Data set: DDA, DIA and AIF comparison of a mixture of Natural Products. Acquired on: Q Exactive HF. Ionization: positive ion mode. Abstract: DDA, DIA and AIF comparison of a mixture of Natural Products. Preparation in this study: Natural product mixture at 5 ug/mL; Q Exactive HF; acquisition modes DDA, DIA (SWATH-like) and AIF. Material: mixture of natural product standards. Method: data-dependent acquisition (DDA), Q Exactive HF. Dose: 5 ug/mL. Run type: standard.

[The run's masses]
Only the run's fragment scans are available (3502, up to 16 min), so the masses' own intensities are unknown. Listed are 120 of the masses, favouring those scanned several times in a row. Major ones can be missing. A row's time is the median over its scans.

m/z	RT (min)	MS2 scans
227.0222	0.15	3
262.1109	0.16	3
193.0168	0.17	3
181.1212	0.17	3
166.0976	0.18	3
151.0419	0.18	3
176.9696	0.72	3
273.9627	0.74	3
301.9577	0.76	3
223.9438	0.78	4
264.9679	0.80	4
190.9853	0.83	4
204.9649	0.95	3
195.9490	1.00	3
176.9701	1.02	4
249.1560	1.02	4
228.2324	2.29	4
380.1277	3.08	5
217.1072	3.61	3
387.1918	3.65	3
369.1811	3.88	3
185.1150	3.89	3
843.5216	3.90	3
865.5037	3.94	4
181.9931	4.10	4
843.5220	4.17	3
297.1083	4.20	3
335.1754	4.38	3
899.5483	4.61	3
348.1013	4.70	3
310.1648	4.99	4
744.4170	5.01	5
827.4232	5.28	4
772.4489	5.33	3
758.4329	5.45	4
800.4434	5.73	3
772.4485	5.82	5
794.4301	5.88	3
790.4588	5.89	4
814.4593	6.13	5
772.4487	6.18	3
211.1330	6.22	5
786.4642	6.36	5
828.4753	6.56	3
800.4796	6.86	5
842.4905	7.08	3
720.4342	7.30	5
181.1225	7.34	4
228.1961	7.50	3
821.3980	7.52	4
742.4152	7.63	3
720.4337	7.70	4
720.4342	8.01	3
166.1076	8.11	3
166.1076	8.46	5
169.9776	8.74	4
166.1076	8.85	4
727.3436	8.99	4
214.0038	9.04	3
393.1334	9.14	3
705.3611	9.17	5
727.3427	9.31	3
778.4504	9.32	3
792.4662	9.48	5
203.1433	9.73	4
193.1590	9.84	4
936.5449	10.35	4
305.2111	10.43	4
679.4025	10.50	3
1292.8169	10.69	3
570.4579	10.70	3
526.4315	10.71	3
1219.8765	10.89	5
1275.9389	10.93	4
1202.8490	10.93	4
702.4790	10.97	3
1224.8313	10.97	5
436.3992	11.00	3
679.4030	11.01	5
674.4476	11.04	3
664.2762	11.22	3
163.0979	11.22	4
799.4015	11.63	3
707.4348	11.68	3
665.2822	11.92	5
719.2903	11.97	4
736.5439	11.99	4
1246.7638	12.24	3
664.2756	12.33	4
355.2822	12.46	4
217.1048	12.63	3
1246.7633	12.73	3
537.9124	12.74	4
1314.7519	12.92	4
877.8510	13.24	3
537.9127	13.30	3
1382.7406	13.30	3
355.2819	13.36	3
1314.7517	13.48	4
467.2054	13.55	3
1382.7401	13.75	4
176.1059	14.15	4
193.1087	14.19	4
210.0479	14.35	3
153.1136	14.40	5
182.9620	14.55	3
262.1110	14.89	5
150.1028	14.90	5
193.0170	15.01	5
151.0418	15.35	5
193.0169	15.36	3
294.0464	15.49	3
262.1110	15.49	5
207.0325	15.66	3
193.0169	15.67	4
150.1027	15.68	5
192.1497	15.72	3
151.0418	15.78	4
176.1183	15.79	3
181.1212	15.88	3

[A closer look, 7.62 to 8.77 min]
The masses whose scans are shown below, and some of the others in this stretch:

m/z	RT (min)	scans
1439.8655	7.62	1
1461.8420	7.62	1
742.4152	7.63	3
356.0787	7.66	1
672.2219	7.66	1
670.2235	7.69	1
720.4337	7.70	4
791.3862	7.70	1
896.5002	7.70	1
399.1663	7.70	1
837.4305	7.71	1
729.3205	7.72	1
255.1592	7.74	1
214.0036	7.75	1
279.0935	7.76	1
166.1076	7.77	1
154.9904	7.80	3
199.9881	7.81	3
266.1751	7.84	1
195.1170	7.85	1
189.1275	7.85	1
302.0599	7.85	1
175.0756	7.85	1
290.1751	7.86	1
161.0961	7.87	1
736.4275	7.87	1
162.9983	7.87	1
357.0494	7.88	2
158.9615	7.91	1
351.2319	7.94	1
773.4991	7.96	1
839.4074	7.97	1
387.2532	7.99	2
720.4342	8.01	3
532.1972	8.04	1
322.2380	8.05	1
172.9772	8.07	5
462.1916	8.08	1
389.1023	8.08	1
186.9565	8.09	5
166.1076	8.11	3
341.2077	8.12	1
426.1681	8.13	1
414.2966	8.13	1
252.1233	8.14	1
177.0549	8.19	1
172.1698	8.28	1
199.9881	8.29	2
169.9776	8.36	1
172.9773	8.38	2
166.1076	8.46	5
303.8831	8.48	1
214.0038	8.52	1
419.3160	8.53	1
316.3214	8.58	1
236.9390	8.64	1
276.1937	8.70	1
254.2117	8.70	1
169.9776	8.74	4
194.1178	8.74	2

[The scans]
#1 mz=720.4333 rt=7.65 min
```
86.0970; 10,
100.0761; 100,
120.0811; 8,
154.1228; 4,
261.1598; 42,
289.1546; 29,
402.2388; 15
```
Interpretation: Likely Carfilzomib, CC(C)CC(NC(=O)C(CCc1ccccc1)NC(=O)CN1CCOCC1)C(=O)NC(Cc1ccccc1)C(=O)NC(CC(C)C)C(=O)C1(C)CO1 or a close isomer (C40H57N5O7, [M+H]+).
Peak assignments: 402.2388: C22H32N3O4+; 289.1546: C16H21N2O3+; 261.1598: C15H21N2O2+; 154.1228: C9H16NO+; 120.0811: C8H10N+; 100.0761: C5H10NO+; 86.0970: C5H12N+

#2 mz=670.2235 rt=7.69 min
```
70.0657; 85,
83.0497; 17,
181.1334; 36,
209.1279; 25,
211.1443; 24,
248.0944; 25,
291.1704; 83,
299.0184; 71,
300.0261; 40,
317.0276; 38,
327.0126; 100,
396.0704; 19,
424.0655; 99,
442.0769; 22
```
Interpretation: Tentatively CC(C)CC1C(=O)N2CCCC2C2(O)OC(NC(=O)C3(O)C=C4c5cccc6[nH]c(Br)c(c56)CC4N(C)C3)(C(C)C)C(=O)N12 or a related isomer (C32H40BrN5O6, [M+H]+).
Peak assignments: 442.0769: C21H21BrN3O3+; 424.0655: C21H19BrN3O2+; 396.0704: C20H19BrN3O+; 327.0126: C16H12BrN2O+; 317.0276: C13H12BrN5+•; 299.0184: C15H12BrN2+; 291.1704: C16H23N2O3+; 248.0944: C14H10N5+; 211.1443: C11H19N2O2+; 209.1279: C11H17N2O2+; 181.1334: C10H17N2O+; 83.0497: C5H7O+; 70.0657: C4H8N+
Possible structures for C32H40BrN5O6 [M+H]+ (probability): 0.26 CC(C)CC1C(=O)N2CCCC2C2(O)OC(NC(=O)C3(O)C=C4c5cccc6[nH]c(Br)c(c56)CC4N(C)C3)(C(C)C)C(=O)N12; 0.06 CCC(C)C1C(=O)N2CCCC2C2(O)OC(NC(=O)C3(O)C=C4c5cccc6[nH]c(Br)c(c56)CC4N(C)C3)(C(C)C)C(=O)N12 (in silico); 0.68 something else

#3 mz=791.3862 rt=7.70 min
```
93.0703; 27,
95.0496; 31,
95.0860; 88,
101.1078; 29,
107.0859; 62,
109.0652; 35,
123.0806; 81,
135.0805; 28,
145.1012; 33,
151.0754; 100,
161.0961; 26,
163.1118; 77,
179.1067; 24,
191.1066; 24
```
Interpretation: Tentatively COC1C=COC2(C)Oc3c(C)c(O)c4c(O)c(c5c(c4c3C2=O)=NC2(CCNCC2)N=5)NC(=O)C(C)=CC=CC(C)C(O)C(C)C(O)C(C)C(OC(C)=O)C1C or a related isomer (C42H54N4O11, [M+H]+).
Peak assignments: 191.1066: C12H15O2+; 179.1067: C11H15O2+; 163.1118: C11H15O+; 161.0961: C11H13O+; 151.0754: C9H11O2+; 145.1012: C11H13+; 135.0805: C9H11O+; 123.0806: C8H11O+; 109.0652: C7H9O+; 107.0859: C8H11+; 101.1078: C5H13N2+; 95.0860: C7H11+; 95.0496: C6H7O+; 93.0703: C7H9+

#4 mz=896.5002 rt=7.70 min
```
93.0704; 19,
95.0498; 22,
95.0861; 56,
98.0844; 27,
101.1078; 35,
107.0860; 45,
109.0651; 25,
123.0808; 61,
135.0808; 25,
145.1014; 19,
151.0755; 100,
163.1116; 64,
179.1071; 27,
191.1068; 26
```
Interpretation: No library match. Formula: undetermined. By mass alone: 163.1116 C11H15O+, 145.1014 C11H13+, 135.0808 C9H11O+, 123.0808 C8H11O+, 109.0651 C7H9O+, 107.0860 C8H11+, 101.1078 C5H13N2+, 95.0861 C7H11+, 95.0498 C6H7O+, 93.0704 C7H9+.

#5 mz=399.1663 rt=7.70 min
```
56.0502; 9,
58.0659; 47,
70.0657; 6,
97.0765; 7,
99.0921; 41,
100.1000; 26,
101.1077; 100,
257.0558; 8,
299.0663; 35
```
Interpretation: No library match. Formula: undetermined. By mass alone: 101.1077 C5H13N2+, 99.0921 C5H11N2+, 97.0765 C5H9N2+, 70.0657 C4H8N+.

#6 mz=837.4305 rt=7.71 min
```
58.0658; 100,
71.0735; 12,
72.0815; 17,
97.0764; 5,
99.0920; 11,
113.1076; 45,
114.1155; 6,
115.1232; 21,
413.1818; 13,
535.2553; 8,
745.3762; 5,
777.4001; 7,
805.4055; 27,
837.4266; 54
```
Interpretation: C44H61N4O12+; most likely C44H60N4O12 as [M+H]+. No structure assigned.
Peak assignments: 837.4266: C44H61N4O12+ (precursor); 805.4055: C43H57N4O11+ loss of CH4O; 115.1232: C6H15N2+; 113.1076: C6H13N2+; 99.0920: C5H11N2+; 97.0764: C5H9N2+; 72.0815: C4H10N+; 58.0658: C3H8N+
Possible structures for C44H60N4O12 [M+H]+ (probability): 0.24 Rifametane, CCN(CC)C(C)=NN=Cc1c2c(O)c3c(O)c(C)c4c(c3c1O)C(=O)C(C)(OC=CC(OC)C(C)C(OC(C)=O)C(C)C(O)C(C)C(O)C(C)C=CC=C(C)C(=O)N2)O4; 0.23 CCN1CCN(N=Cc2c3c(O)c4c(O)c(C)c5c(c4c2O)C(=O)C(C)(OC=CC(OC)C(C)C(OC(C)=O)C(C)C(O)C(C)C(O)C(C)C=CC=C(C)C(=O)N3)O5)CC1; 0.07 COC1C=COC2(C)Oc3c(C)c(O)c4c(O)c(c(C=NN5CCCN(C)CC5)c(O)c4c3C2=O)NC(=O)C(C)=CC=CC(C)C(O)C(C)C(O)C(C)C(OC(C)=O)C1C; 0.46 something else

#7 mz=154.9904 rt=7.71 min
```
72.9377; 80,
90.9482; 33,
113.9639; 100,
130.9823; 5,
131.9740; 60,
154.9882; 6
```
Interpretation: Likely inorganic or metal-containing ion.

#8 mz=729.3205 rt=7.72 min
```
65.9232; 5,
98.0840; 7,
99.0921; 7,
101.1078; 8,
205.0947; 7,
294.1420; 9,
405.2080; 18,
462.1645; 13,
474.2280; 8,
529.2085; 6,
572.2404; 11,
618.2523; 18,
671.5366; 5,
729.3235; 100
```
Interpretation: Ion formula probably C36H46N6NaO9+.
Peak assignments: 729.3235: C36H46N6NaO9+ (precursor); 618.2523: C30H37N5NaO8+; 529.2085: C29H29N4O6+; 462.1645: C23H25N3NaO6+; 205.0947: C9H14N2NaO2+; 101.1078: C5H13N2+; 99.0921: C5H11N2+
Possible structures for C36H46N6O9 [M+Na]+ (probability): 0.12 CC1CC2C(=O)OCC(NC(=O)C(Cc3ccccc3)NC(=O)Cc3ccco3)C(=O)N3CCCC3C(=O)N(C)C(C)C(=O)NC(C)C(=O)N2C1 (in silico); 0.04 CC1CC2C(=O)OCC(NC(=O)C(Cc3ccccc3)NC(=O)C=CC=CC=O)C(=O)N3CCCC3C(=O)N(C)C(C)C(=O)NC(C)C(=O)N2C1 (in silico); 0.84 something else

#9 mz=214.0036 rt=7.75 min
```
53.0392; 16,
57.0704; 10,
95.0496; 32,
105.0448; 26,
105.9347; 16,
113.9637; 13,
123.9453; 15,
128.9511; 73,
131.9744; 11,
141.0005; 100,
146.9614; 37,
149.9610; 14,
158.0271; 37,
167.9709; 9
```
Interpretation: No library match. Formula: undetermined.

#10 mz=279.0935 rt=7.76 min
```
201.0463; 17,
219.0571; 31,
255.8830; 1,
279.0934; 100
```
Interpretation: Tentatively Triphenylphosphine oxide, O=P(c1ccccc1)(c1ccccc1)c1ccccc1 (C18H15OP, [M+H]+).

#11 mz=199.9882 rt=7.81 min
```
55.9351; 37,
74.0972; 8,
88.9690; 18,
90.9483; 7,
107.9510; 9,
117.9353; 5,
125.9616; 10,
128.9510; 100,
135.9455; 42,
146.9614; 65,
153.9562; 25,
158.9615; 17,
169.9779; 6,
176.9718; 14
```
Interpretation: Likely inorganic or metal-containing ion.

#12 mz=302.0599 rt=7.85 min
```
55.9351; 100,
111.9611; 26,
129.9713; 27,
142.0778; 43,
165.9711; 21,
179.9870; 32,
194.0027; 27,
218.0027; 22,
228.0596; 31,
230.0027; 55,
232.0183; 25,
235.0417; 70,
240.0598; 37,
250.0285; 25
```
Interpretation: Probably not a sample metabolite as such: iron adduct ion, FeC15H18O3+.

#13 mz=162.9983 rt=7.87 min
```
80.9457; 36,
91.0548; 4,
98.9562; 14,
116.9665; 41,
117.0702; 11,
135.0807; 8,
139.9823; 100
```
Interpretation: Likely inorganic or metal-containing ion.

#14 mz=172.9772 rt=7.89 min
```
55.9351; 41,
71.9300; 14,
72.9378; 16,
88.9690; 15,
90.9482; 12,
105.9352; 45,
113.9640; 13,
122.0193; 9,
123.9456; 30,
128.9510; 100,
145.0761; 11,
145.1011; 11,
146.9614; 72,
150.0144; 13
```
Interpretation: Likely inorganic or metal-containing ion.

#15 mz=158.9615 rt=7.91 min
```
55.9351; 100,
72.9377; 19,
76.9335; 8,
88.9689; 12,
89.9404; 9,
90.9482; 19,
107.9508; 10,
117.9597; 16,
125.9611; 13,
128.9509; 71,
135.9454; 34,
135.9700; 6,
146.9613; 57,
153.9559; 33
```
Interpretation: Likely salt cluster ion.

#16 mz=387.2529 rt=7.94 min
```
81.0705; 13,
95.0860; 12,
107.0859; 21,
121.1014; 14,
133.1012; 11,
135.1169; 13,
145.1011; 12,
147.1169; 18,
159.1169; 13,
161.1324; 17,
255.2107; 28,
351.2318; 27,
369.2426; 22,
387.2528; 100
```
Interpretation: [M+H]+, C24H34O4, CC12CCC(O)CC1CCC1C2CCC2(C)C(c3ccc(=O)oc3)CCC12O, Bufalin [level 2].
Peak assignments: 387.2528: C24H35O4+ (precursor); 369.2426: C24H33O3+ loss of H2O; 351.2318: C24H31O2+ loss of 2 H2O; 255.2107: C19H27+; 161.1324: C12H17+; 159.1169: C12H15+; 147.1169: C11H15+; 145.1011: C11H13+; 135.1169: C10H15+; 133.1012: C10H13+; 121.1014: C9H13+; 107.0859: C8H11+; 95.0860: C7H11+; 81.0705: C6H9+

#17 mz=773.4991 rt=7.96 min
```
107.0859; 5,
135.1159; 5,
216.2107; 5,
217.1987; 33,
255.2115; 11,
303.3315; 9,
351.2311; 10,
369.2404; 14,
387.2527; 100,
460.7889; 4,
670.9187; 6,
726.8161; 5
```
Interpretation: Appears at about the same time as scan 16, and the two masses fit one molecule, C24H34O4, as [M+H]+ there and [2M+H]+ here. Tentatively Bufalin, CC12CCC(O)CC1CCC1C2CCC2(C)C(c3ccc(=O)oc3)CCC12O (C24H34O4, [2M+H]+). Another ion of the same compound would help confirm this.
Peak assignments: 387.2527: C24H35O4+; 255.2115: C19H27+; 107.0859: C8H11+

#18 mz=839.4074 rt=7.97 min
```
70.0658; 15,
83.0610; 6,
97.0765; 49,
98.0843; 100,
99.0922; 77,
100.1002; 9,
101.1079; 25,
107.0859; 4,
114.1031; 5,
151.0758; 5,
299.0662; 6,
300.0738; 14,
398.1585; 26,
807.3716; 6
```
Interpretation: Tentatively COC1C=COC2(C)Oc3c(C)c(O)c4c(O)c(c(C=NN5CCN(C)CC5)c(O)c4c3C2=O)NC(=O)C(CO)=CC=CC(C)C(O)C(C)C(O)C(C)C(OC(C)=O)C1C or a related isomer (C43H58N4O13, [M+H]+). Likely class: Naphthofurans.
Peak assignments: 300.0738: C15H12N2O5+•; 299.0662: C15H11N2O5+; 151.0758: C9H11O2+; 114.1031: C5H12N3+; 107.0859: C8H11+; 101.1079: C5H13N2+; 99.0922: C5H11N2+; 97.0765: C5H9N2+; 83.0610: C4H7N2+; 70.0658: C4H8N+

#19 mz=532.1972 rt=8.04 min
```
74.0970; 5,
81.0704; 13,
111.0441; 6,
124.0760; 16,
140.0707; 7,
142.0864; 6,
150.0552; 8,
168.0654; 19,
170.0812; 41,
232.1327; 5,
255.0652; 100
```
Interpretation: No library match. Tentative formulas, best first: C30H30NO8+, score 0.87. The first would be C30H29NO8 as [M+H]+. Under C30H30NO8+: peaks explained: 255.0652 C15H11O4+, 232.1327 C14H18NO2+, 170.0812 C8H12NO3+, 168.0654 C8H10NO3+, 150.0552 C8H8NO2+, 142.0864 C7H12NO2+, 140.0707 C7H10NO2+, 124.0760 C7H10NO+, 111.0441 C6H7O2+, 81.0704 C6H9+, 74.0970 C4H12N+.

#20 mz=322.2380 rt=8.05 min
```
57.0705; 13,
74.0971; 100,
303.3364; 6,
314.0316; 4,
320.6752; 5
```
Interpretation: C19H32NO3+; most likely C19H31NO3 as [M+H]+. No structure assigned.
Peak assignments: 74.0971: C4H12N+; 57.0705: C4H9+
Possible structures for C19H32NO3 [M]+ (probability): 0.16 CC[N+](C)(C)CC1C(=O)OC23C(CCC4(C)OC42)C(C)CCC13; 0.84 something else

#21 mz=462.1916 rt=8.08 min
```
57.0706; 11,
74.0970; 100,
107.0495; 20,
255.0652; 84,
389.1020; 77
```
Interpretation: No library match. Tentative formulas, best first: C27H28NO6+, score 0.87. The first would be C27H27NO6 as [M+H]+. Under C27H28NO6+: peaks explained: 389.1020 C23H17O6+, 255.0652 C15H11O4+, 107.0495 C7H7O+, 74.0970 C4H12N+, 57.0706 C4H9+.

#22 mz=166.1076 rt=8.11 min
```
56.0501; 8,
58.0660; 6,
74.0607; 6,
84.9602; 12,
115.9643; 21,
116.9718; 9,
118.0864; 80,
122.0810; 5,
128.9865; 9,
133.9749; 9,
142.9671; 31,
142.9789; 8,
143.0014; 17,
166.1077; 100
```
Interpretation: Ion formula C6H16NO4+; adduct and structure open.

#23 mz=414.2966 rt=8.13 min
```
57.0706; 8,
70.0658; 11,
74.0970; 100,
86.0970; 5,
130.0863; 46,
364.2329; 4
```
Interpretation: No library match. Tentative formulas, best first: C21H40N3O5+, score 0.77. The first would be C21H39N3O5 as [M+H]+. Under C21H40N3O5+: assigned product ions: 130.0863 C6H12NO2+, 86.0970 C5H12N+, 74.0970 C4H12N+, 70.0658 C4H8N+, 57.0706 C4H9+.

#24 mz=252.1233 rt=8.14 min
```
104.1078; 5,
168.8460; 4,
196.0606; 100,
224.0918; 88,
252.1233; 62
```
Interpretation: [M+H]+ of C13H17NO4, probably CCOC(=O)c1cc(C(=O)OCC)c(C)nc1C.
Peak assignments: 252.1233: C13H18NO4+ (precursor); 224.0918: C11H14NO4+ loss of C2H4; 196.0606: C9H10NO4+ loss of C4H8; 104.1078: C5H14NO+
Possible structures for C13H17NO4 [M+H]+ (probability): 0.73 CCOC(=O)c1cc(C(=O)OCC)c(C)nc1C; 0.27 something else

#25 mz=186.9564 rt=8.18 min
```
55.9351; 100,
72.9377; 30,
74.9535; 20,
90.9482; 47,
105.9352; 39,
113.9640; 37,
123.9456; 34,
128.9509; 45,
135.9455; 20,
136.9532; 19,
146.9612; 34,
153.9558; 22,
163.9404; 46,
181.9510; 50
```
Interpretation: Likely inorganic or metal-containing ion.

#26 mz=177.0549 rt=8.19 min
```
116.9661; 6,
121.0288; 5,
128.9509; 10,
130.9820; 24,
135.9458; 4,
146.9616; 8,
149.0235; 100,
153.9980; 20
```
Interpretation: Tentatively Monoethyl phthalate, CCOC(=O)c1ccccc1C(=O)O (C10H10O4, [M+H-H2O]+).
Peak assignments: 149.0235: C8H5O3+ loss of C2H4; 121.0288: C7H5O2+ loss of C3H4O
Possible structures for C10H10O4 [M+H-H2O]+ (probability): 0.61 Monoethyl phthalate, CCOC(=O)c1ccccc1C(=O)O; 0.39 something else

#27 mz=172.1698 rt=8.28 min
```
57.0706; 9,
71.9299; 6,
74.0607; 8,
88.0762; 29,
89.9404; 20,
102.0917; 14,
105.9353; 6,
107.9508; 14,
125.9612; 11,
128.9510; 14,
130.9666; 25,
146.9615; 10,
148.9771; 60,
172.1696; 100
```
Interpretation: Ion formula probably C10H22NO+.

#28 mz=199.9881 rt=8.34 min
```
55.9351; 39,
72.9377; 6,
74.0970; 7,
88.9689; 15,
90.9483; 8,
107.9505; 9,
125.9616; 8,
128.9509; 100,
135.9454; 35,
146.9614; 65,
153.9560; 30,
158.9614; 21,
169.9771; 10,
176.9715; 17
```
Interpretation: Likely inorganic or metal-containing ion.

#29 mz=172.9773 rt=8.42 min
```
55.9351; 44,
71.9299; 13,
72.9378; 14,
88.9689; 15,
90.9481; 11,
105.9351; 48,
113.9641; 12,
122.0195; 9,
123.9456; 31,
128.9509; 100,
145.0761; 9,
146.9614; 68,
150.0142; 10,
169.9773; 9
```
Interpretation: Likely inorganic or metal-containing ion.

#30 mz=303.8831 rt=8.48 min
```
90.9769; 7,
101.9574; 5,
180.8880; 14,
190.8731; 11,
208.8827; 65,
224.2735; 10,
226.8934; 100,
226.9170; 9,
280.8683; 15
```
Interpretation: Likely inorganic or metal-containing ion.

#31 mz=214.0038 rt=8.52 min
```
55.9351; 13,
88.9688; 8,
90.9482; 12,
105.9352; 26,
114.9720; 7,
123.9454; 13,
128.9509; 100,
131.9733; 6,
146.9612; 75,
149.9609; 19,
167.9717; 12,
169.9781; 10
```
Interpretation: Likely inorganic or metal-containing ion.

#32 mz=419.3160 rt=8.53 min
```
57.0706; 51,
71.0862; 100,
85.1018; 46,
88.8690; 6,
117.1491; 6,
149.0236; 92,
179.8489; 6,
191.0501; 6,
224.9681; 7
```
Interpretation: C26H43O4+; most likely C26H42O4 as [M+H]+. No structure assigned.
Peak assignments: 149.0236: C8H5O3+; 85.1018: C6H13+; 71.0862: C5H11+; 57.0706: C4H9+

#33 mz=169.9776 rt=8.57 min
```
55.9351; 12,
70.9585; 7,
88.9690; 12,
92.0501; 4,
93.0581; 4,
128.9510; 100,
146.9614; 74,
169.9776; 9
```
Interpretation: Likely inorganic or metal-containing ion.

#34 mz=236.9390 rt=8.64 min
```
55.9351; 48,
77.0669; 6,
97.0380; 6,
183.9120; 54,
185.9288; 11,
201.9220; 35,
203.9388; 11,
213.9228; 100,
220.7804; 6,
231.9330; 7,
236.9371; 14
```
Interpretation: Likely inorganic or metal-containing ion.

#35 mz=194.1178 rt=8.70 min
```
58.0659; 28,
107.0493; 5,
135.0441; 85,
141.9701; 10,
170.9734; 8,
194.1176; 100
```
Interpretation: Tentatively (4-carboxyphenyl)methyl-trimethylazanium, C[N+](C)(C)Cc1ccc(C(=O)O)cc1 (C11H16NO2, [M]+).
Peak assignments: 194.1176: C11H16NO2+ (precursor); 135.0441: C8H7O2+ loss of C3H9N; 107.0493: C7H7O+ loss of C4H9NO; 58.0659: C3H8N+
Possible structures for C11H16NO2 [M]+ (probability): 0.56 (4-carboxyphenyl)methyl-trimethylazanium, C[N+](C)(C)Cc1ccc(C(=O)O)cc1; 0.06 (3-carboxyphenyl)methyl-trimethylazanium, C[N+](C)(C)Cc1cccc(C(=O)O)c1; 0.38 something else

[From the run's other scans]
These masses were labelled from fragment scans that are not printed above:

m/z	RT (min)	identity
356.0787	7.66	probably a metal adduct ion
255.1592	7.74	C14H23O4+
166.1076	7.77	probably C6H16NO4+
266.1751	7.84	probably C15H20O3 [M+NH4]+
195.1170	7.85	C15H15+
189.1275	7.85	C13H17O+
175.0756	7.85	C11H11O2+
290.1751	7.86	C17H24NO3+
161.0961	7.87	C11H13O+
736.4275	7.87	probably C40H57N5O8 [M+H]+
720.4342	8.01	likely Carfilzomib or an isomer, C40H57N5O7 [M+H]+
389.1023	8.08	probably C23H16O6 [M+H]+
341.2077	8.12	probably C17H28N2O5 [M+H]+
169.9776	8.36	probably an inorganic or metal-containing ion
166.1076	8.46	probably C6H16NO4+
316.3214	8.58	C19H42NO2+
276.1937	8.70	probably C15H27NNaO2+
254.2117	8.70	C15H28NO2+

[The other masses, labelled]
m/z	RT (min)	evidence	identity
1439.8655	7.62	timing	probably [2M+H]+ of the molecule that gives 720.4337 (likely Carfilzomib or an isomer)
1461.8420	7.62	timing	probably [2M+Na]+ of the molecule that gives 720.4337 (likely Carfilzomib or an isomer)
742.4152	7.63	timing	probably [M+Na]+ of the molecule that gives 720.4337 (likely Carfilzomib or an isomer)
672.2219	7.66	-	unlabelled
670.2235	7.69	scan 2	tentatively CC(C)CC1C(=O)N2CCCC2C2(O)OC(NC(=O)C3(O)C=C4c5cccc6[nH]c(Br)c(c56)CC4N(C)C3)(C(C)C)C(=O)N12 or an isomer, C32H40BrN5O6 [M+H]+
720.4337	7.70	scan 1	likely Carfilzomib or an isomer, C40H57N5O7 [M+H]+
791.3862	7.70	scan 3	tentatively COC1C=COC2(C)Oc3c(C)c(O)c4c(O)c(c5c(c4c3C2=O)=NC2(CCNCC2)N=5)NC(=O)C(C)=CC=CC(C)C(O)C(C)C(O)C(C)C(OC(C)=O)C1C or an isomer, C42H54N4O11 [M+H]+
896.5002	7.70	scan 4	unlabelled
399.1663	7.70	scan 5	unlabelled
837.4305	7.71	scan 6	probably C44H60N4O12 [M+H]+
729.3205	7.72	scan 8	tentatively C36H46N6NaO9+
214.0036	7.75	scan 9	unlabelled
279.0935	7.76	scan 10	tentatively Triphenylphosphine oxide, C18H15OP [M+H]+, usually a lab contaminant
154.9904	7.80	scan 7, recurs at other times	probably an inorganic or metal-containing ion (perhaps background, or a peak's tail)
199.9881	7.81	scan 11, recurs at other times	probably an inorganic or metal-containing ion (perhaps background, or a peak's tail)
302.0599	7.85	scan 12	probably an iron adduct ion
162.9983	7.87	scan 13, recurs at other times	probably an inorganic or metal-containing ion (perhaps background, or a peak's tail)
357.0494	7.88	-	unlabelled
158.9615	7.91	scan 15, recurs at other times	probably a salt cluster ion (perhaps background, or a peak's tail)
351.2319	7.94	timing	probably [M+H-2H2O]+ of the molecule that gives 387.2532 (putatively Bufalin)
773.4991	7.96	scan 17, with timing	probably [2M+H]+ of the molecule that gives 387.2532 (putatively Bufalin)
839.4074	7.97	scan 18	tentatively COC1C=COC2(C)Oc3c(C)c(O)c4c(O)c(c(C=NN5CCN(C)CC5)c(O)c4c3C2=O)NC(=O)C(CO)=CC=CC(C)C(O)C(C)C(O)C(C)C(OC(C)=O)C1C or an isomer, C43H58N4O13 [M+H]+
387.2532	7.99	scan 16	putatively Bufalin, C24H34O4 [M+H]+
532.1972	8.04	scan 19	unlabelled
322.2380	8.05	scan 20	probably C19H31NO3 [M+H]+
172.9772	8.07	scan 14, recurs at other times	probably an inorganic or metal-containing ion (perhaps background, or a peak's tail)
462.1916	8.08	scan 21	unlabelled
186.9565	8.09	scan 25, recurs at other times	probably an inorganic or metal-containing ion (perhaps background, or a peak's tail)
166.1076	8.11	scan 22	probably C6H16NO4+
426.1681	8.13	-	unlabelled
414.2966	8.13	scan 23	unlabelled
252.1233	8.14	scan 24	likely CCOC(=O)c1cc(C(=O)OCC)c(C)nc1C, C13H17NO4 [M+H]+
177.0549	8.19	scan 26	tentatively Monoethyl phthalate, C10H10O4 [M+H-H2O]+, usually a lab contaminant
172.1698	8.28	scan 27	tentatively C10H22NO+
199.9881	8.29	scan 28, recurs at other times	probably an inorganic or metal-containing ion (perhaps background, or a peak's tail)
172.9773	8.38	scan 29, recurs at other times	probably an inorganic or metal-containing ion (perhaps background, or a peak's tail)
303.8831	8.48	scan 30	probably an inorganic or metal-containing ion
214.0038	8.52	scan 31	probably an inorganic or metal-containing ion
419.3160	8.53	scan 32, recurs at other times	probably C26H42O4 [M+H]+ (perhaps background, or a peak's tail)
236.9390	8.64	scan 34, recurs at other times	probably an inorganic or metal-containing ion (perhaps background, or a peak's tail)
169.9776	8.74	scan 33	probably an inorganic or metal-containing ion
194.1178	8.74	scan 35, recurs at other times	tentatively (4-carboxyphenyl)methyl-trimethylazanium, C11H16NO2 [M]+, usually a lab contaminant (perhaps background, or a peak's tail)

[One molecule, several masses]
- At 7.70 min, 4 masses probably come from one molecule, likely Carfilzomib or an isomer (C40H57N5O7): 720.4337 [M+H]+, 742.4152 [M+Na]+, 1439.8655 [2M+H]+ and 1461.8420 [2M+Na]+.
- At 7.99 min, 3 masses probably come from one molecule, putatively Bufalin (C24H34O4): 387.2532 [M+H]+, 351.2319 [M+H-2H2O]+ and 773.4991 [2M+H]+.